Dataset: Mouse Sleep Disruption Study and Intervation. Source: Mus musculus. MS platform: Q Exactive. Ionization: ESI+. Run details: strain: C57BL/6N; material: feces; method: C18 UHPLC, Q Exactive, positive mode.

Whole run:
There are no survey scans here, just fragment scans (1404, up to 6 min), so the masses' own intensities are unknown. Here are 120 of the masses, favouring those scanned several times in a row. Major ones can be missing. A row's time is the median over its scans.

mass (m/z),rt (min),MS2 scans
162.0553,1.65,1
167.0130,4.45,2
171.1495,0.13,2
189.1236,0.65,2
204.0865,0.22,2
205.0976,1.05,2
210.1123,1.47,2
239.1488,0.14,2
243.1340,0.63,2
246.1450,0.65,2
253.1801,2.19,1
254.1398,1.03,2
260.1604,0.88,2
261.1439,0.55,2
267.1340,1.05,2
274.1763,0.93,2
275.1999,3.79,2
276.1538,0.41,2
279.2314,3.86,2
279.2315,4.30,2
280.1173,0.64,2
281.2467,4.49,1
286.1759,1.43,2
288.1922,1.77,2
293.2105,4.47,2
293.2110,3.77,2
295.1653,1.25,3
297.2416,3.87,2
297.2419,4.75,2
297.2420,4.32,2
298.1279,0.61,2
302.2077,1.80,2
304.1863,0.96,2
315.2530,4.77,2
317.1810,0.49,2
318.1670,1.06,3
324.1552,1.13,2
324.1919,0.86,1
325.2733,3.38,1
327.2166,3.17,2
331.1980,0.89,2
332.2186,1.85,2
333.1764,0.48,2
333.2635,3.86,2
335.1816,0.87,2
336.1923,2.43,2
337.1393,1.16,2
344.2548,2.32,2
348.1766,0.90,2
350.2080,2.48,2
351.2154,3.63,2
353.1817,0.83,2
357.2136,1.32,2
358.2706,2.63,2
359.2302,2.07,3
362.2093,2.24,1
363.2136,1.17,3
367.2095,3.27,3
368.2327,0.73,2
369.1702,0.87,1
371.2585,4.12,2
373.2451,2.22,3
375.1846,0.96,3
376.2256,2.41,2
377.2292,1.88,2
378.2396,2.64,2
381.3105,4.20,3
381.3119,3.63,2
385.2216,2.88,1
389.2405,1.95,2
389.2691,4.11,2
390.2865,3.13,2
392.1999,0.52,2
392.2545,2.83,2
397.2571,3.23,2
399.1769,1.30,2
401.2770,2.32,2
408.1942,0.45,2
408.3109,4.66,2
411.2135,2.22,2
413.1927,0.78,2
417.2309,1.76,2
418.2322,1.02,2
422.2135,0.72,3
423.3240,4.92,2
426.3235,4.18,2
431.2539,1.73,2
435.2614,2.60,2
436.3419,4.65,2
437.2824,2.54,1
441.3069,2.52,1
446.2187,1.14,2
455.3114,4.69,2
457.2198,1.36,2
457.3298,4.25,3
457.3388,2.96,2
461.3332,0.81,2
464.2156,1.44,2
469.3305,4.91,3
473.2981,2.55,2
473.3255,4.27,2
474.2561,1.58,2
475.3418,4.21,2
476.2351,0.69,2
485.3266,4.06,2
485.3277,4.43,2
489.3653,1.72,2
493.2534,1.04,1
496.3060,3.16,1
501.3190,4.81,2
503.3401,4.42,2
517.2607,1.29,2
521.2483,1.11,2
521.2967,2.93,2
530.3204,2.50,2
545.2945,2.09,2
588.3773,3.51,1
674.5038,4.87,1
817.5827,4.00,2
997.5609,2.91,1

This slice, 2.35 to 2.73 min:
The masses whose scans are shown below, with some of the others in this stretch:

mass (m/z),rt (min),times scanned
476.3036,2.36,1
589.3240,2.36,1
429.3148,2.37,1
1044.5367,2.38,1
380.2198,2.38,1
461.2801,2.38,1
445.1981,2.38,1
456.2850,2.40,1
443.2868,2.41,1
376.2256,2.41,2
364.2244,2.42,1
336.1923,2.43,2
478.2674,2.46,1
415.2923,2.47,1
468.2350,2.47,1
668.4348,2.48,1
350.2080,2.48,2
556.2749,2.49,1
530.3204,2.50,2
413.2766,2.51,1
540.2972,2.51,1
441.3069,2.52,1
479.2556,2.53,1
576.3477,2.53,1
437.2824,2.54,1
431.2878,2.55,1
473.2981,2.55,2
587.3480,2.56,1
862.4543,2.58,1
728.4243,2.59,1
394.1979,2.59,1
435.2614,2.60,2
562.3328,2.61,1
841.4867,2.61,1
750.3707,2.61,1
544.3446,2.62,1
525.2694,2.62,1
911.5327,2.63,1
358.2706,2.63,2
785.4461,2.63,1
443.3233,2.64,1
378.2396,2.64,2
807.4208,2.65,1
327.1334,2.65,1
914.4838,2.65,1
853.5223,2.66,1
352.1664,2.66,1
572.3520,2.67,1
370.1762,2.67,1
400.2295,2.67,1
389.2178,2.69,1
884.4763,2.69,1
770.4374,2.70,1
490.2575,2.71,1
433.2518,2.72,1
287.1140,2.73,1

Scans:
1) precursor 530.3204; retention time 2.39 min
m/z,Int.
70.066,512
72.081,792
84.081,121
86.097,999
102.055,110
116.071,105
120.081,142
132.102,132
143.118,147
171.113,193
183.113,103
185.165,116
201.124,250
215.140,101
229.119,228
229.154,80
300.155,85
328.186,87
Likely formula C24H43N5O8 ([M+H]+, ion C24H44N5O8+). A better scan would help confirm this. (p = 0.87)

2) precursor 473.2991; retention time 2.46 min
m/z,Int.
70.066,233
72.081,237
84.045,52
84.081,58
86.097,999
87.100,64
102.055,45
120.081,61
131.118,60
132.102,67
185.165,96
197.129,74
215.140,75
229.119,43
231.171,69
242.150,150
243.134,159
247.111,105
Assigned ions: 243.134 C11H19N2O4+, 86.097 C5H12N+, 72.081 C4H10N+, 70.066 C4H8N+. Tentative composition C22H41N4O7+. (p = 0.76)

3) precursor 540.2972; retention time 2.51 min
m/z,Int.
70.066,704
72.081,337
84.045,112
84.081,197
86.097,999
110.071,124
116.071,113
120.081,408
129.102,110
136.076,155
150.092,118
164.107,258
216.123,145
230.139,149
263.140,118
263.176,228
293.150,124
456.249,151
By mass alone: 116.071 C5H10NO2+, 86.097 C5H12N+, 84.081 C5H10N+, 72.081 C4H10N+, 70.066 C4H8N+. Often a marker: 86.097 (leucine or isoleucine immonium), 84.081 (lysine or pipecolate immonium), 70.066 (proline immonium); isomers are possible.

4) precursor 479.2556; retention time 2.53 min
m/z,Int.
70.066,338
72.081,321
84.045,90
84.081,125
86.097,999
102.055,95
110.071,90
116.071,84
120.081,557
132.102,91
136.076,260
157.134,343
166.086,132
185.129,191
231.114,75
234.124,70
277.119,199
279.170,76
By mass alone: 102.055 C4H8NO2+, 86.097 C5H12N+, 84.081 C5H10N+, 72.081 C4H10N+, 70.066 C4H8N+. Often a marker: 86.097 (leucine or isoleucine immonium), 70.066 (proline immonium); isomers are possible. Tentative formulas, best first: C28H35N2O5+, score 0.12.

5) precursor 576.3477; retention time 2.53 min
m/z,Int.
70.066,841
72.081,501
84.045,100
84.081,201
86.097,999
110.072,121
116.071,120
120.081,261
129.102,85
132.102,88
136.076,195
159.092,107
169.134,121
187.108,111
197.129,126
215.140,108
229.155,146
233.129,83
By mass alone: 169.134 C9H17N2O+, 86.097 C5H12N+, 84.081 C5H10N+, 72.081 C4H10N+, 70.066 C4H8N+. Often a marker: 86.097 (leucine or isoleucine immonium), 84.081 (lysine or pipecolate immonium), 70.066 (proline immonium); isomers are possible.

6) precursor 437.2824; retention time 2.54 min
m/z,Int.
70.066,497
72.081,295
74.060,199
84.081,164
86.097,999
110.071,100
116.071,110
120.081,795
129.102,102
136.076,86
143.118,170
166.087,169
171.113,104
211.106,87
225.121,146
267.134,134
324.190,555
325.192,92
By mass alone: 86.097 C5H12N+, 84.081 C5H10N+, 74.060 C3H8NO+, 72.081 C4H10N+, 70.066 C4H8N+. Often a marker: 86.097 (leucine or isoleucine immonium), 84.081 (lysine or pipecolate immonium), 70.066 (proline immonium); isomers are possible.

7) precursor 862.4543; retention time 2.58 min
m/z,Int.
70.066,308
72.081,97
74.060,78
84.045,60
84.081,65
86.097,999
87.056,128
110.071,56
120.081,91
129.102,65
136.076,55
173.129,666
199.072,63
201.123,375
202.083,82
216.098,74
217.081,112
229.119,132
By mass alone: 87.056 C3H7N2O+, 86.097 C5H12N+, 74.060 C3H8NO+, 72.081 C4H10N+, 70.066 C4H8N+. Often a marker: 86.097 (leucine or isoleucine immonium), 70.066 (proline immonium); isomers are possible.

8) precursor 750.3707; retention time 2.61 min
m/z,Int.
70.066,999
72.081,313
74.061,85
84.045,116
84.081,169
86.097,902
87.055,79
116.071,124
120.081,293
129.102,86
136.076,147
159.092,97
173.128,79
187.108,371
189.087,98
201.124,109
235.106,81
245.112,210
By mass alone: 136.076 C8H10NO+, 86.097 C5H12N+, 84.081 C5H10N+, 72.081 C4H10N+, 70.066 C4H8N+. Often a marker: 86.097 (leucine or isoleucine immonium), 84.081 (lysine or pipecolate immonium), 70.066 (proline immonium); isomers are possible.

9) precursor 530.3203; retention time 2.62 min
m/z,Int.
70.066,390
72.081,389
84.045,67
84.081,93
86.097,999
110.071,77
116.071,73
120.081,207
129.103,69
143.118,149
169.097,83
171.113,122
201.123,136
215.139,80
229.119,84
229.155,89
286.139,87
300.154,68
By mass alone: 116.071 C5H10NO2+, 86.097 C5H12N+, 84.081 C5H10N+, 72.081 C4H10N+, 70.066 C4H8N+. Often a marker: 86.097 (leucine or isoleucine immonium), 70.066 (proline immonium); isomers are possible.

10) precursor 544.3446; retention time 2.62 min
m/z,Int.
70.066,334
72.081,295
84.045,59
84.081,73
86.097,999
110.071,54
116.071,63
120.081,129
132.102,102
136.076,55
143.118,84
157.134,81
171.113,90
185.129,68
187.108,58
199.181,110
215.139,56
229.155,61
By mass alone: 116.071 C5H10NO2+, 86.097 C5H12N+, 84.081 C5H10N+, 72.081 C4H10N+, 70.066 C4H8N+. Often a marker: 86.097 (leucine or isoleucine immonium), 70.066 (proline immonium); isomers are possible.

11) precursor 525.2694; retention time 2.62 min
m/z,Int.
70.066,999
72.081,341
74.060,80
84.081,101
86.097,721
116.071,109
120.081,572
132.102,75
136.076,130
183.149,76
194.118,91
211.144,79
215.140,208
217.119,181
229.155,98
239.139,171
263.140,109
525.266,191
Likely formula C23H42N4O7 ([M+K]+, ion C23H42KN4O7+). This ion alone may not settle the call. (p = 0.79)

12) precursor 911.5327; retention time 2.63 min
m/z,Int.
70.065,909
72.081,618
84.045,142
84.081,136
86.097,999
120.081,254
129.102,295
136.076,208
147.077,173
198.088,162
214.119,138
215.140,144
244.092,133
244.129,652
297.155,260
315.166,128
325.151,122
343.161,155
By mass alone: 147.077 C5H11N2O3+, 86.097 C5H12N+, 84.045 C4H6NO+, 72.081 C4H10N+, 70.065 C4H8N+. Often a marker: 86.097 (leucine or isoleucine immonium), 70.065 (proline immonium); isomers are possible.

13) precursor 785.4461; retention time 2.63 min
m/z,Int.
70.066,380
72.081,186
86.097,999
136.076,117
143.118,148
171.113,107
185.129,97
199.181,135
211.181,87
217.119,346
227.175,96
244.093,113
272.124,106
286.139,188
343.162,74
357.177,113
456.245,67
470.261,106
By mass alone: 86.097 C5H12N+, 72.081 C4H10N+, 70.066 C4H8N+. Often a marker: 86.097 (leucine or isoleucine immonium), 70.066 (proline immonium); isomers are possible.

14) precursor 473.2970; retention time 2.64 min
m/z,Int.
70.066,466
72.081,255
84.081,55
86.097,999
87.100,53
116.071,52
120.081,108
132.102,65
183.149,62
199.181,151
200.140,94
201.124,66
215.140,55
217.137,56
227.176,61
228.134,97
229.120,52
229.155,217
Fragments: 229.155 C11H21N2O3+, 228.134 C10H18N3O3+, 199.181 C11H23N2O+, 86.097 C5H12N+, 72.081 C4H10N+, 70.066 C4H8N+. Likely formula C22H40N4O7 ([M+H]+, ion C22H41N4O7+). (p = 0.79)

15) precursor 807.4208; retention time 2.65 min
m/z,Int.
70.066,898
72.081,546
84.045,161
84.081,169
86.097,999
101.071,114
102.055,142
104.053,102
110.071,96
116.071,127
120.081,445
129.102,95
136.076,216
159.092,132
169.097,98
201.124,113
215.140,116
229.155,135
By mass alone: 86.097 C5H12N+, 84.081 C5H10N+, 84.045 C4H6NO+, 72.081 C4H10N+, 70.066 C4H8N+. Often a marker: 86.097 (leucine or isoleucine immonium), 84.081 (lysine or pipecolate immonium), 84.045 (glutamate or glutamine fragment); isomers are possible.

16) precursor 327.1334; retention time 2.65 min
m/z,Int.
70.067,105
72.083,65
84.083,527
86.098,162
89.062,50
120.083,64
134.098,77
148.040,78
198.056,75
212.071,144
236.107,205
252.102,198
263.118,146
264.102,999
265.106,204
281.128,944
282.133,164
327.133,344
Neutral losses: CH2O2 to 281.128, CH2O2 + H2O to 263.118, C2H5NO2 to 252.102. Peaks explained: 281.128 C17H17N2O2+, 264.102 C17H14NO2+. Likely formula C18H18N2O4 ([M+H]+, ion C18H19N2O4+). (p = 0.81).
Structure candidates for C18H18N2O4 [M+H]+, most likely first: 18% NC(CCCCN1C(=O)c2cccc3cccc(c23)C1=O)C(=O)O (in silico); 82% something else

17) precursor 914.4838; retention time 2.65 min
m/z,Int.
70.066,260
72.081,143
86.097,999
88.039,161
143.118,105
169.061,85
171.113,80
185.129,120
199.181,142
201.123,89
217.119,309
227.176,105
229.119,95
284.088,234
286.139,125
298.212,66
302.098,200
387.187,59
Peaks explained: 284.088 C11H14N3O6+, 88.039 C3H6NO2+, 86.097 C5H12N+, 70.066 C4H8N+. Tentative composition C40H68N9O15+. (p = 0.78)

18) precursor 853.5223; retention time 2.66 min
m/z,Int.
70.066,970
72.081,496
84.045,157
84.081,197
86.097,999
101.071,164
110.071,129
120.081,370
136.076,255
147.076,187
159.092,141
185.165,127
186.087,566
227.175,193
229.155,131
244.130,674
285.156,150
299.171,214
By mass alone: 147.076 C5H11N2O3+, 86.097 C5H12N+, 84.081 C5H10N+, 72.081 C4H10N+, 70.066 C4H8N+. Often a marker: 86.097 (leucine or isoleucine immonium), 84.081 (lysine or pipecolate immonium), 70.066 (proline immonium); isomers are possible.

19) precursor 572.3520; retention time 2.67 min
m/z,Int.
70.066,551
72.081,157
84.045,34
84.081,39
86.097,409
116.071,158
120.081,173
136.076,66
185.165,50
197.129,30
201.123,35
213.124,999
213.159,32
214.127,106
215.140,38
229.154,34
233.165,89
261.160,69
By mass alone: 116.071 C5H10NO2+, 86.097 C5H12N+, 72.081 C4H10N+, 70.066 C4H8N+. Often a marker: 86.097 (leucine or isoleucine immonium), 70.066 (proline immonium); isomers are possible. Tentative formulas, best first: C32H50N3O4S+, score 0.11.

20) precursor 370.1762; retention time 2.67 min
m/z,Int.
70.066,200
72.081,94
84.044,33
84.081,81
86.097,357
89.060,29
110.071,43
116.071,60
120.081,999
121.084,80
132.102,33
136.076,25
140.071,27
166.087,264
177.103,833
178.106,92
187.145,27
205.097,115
Fragment formulas: 177.103 C10H13N2O+, 166.087 C9H12NO2+, 86.097 C5H12N+, 70.066 C4H8N+. Tentatively Gly-Phe-Phe, NCC(=O)NC(Cc1ccccc1)C(=O)NC(Cc1ccccc1)C(=O)O or a related isomer (C20H23N3O4, [M+H]+). (p = 0.66)

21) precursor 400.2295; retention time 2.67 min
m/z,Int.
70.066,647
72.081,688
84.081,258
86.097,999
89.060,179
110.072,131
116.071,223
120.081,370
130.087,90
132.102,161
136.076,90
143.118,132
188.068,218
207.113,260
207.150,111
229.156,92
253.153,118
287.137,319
By mass alone: 116.071 C5H10NO2+, 86.097 C5H12N+, 84.081 C5H10N+, 72.081 C4H10N+, 70.066 C4H8N+. Often a marker: 86.097 (leucine or isoleucine immonium), 84.081 (lysine or pipecolate immonium), 70.066 (proline immonium); isomers are possible.

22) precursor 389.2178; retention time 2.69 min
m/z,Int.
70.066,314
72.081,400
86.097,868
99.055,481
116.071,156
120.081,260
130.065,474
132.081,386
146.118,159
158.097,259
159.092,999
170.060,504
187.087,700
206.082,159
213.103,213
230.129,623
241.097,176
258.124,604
Assigned ions: 258.124 C14H16N3O2+, 230.129 C13H16N3O+, 187.087 C11H11N2O+, 170.060 C11H8NO+, 159.092 C10H11N2+, 86.097 C5H12N+. Tentatively CCC(C)C(NC(=O)C(Cc1c[nH]c2ccccc12)NC(=O)C(C)N)C(=O)O or a related isomer (C20H28N4O4, [M+H]+). (p = 0.52)

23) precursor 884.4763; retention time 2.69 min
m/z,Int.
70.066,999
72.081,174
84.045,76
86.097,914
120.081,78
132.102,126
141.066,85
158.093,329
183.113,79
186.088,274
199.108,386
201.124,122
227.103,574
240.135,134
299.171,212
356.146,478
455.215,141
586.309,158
Assigned product ions: 199.108 C9H15N2O3+, 186.088 C7H12N3O3+, 158.093 C6H12N3O2+, 86.097 C5H12N+, 72.081 C4H10N+, 70.066 C4H8N+. Likely formula C39H65N9O14 ([M+H]+, ion C39H66N9O14+). (p = 0.78)

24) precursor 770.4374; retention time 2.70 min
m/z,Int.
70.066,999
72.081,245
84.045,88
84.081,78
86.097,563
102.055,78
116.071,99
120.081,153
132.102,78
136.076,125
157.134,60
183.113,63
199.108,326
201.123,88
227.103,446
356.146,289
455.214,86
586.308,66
By mass alone: 116.071 C5H10NO2+, 86.097 C5H12N+, 84.045 C4H6NO+, 72.081 C4H10N+, 70.066 C4H8N+. Often a marker: 86.097 (leucine or isoleucine immonium), 70.066 (proline immonium); isomers are possible.

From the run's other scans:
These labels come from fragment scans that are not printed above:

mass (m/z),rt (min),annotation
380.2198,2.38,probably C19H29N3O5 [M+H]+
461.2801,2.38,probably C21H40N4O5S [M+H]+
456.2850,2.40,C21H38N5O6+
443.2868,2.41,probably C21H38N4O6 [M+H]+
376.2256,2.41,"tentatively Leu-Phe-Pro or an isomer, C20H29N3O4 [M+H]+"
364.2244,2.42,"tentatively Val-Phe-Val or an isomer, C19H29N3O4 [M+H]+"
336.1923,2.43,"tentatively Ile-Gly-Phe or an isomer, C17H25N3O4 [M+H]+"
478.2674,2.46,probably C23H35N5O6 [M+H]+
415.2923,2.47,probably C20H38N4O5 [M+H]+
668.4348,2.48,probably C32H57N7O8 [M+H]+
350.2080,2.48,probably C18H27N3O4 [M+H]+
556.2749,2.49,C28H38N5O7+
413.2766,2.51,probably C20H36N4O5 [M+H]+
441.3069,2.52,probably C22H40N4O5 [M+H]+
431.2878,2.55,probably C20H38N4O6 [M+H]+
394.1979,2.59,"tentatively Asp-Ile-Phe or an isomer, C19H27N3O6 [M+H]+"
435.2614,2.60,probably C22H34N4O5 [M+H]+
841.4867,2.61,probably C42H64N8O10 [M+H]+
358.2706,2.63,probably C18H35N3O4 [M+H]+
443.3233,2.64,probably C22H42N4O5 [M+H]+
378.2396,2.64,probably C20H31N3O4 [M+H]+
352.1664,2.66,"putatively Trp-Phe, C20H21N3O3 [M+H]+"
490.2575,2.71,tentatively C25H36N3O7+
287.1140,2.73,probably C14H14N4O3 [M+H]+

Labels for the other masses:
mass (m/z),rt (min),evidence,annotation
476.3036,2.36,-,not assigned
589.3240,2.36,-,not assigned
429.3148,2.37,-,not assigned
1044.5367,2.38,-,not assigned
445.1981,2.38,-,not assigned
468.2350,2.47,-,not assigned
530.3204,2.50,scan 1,probably C24H43N5O8 [M+H]+
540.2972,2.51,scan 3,not assigned
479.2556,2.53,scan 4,not assigned
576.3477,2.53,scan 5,not assigned
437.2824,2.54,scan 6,not assigned
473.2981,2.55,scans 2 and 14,probably C22H40N4O7 [M+H]+
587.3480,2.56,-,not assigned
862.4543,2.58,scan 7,not assigned
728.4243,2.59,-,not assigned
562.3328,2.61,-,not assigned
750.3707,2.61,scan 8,not assigned
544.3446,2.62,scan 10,not assigned
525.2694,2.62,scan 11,probably C23H42N4O7 [M+K]+
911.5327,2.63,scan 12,not assigned
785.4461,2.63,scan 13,not assigned
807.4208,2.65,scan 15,not assigned
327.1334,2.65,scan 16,probably C18H18N2O4 [M+H]+
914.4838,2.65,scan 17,tentatively C40H68N9O15+
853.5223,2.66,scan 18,not assigned
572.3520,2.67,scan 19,not assigned
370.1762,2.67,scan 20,"tentatively Gly-Phe-Phe or an isomer, C20H23N3O4 [M+H]+"
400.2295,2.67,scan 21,not assigned
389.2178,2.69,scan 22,"tentatively CCC(C)C(NC(=O)C(Cc1c[nH]c2ccccc12)NC(=O)C(C)N)C(=O)O or an isomer, C20H28N4O4 [M+H]+"
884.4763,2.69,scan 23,probably C39H65N9O14 [M+H]+
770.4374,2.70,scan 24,not assigned
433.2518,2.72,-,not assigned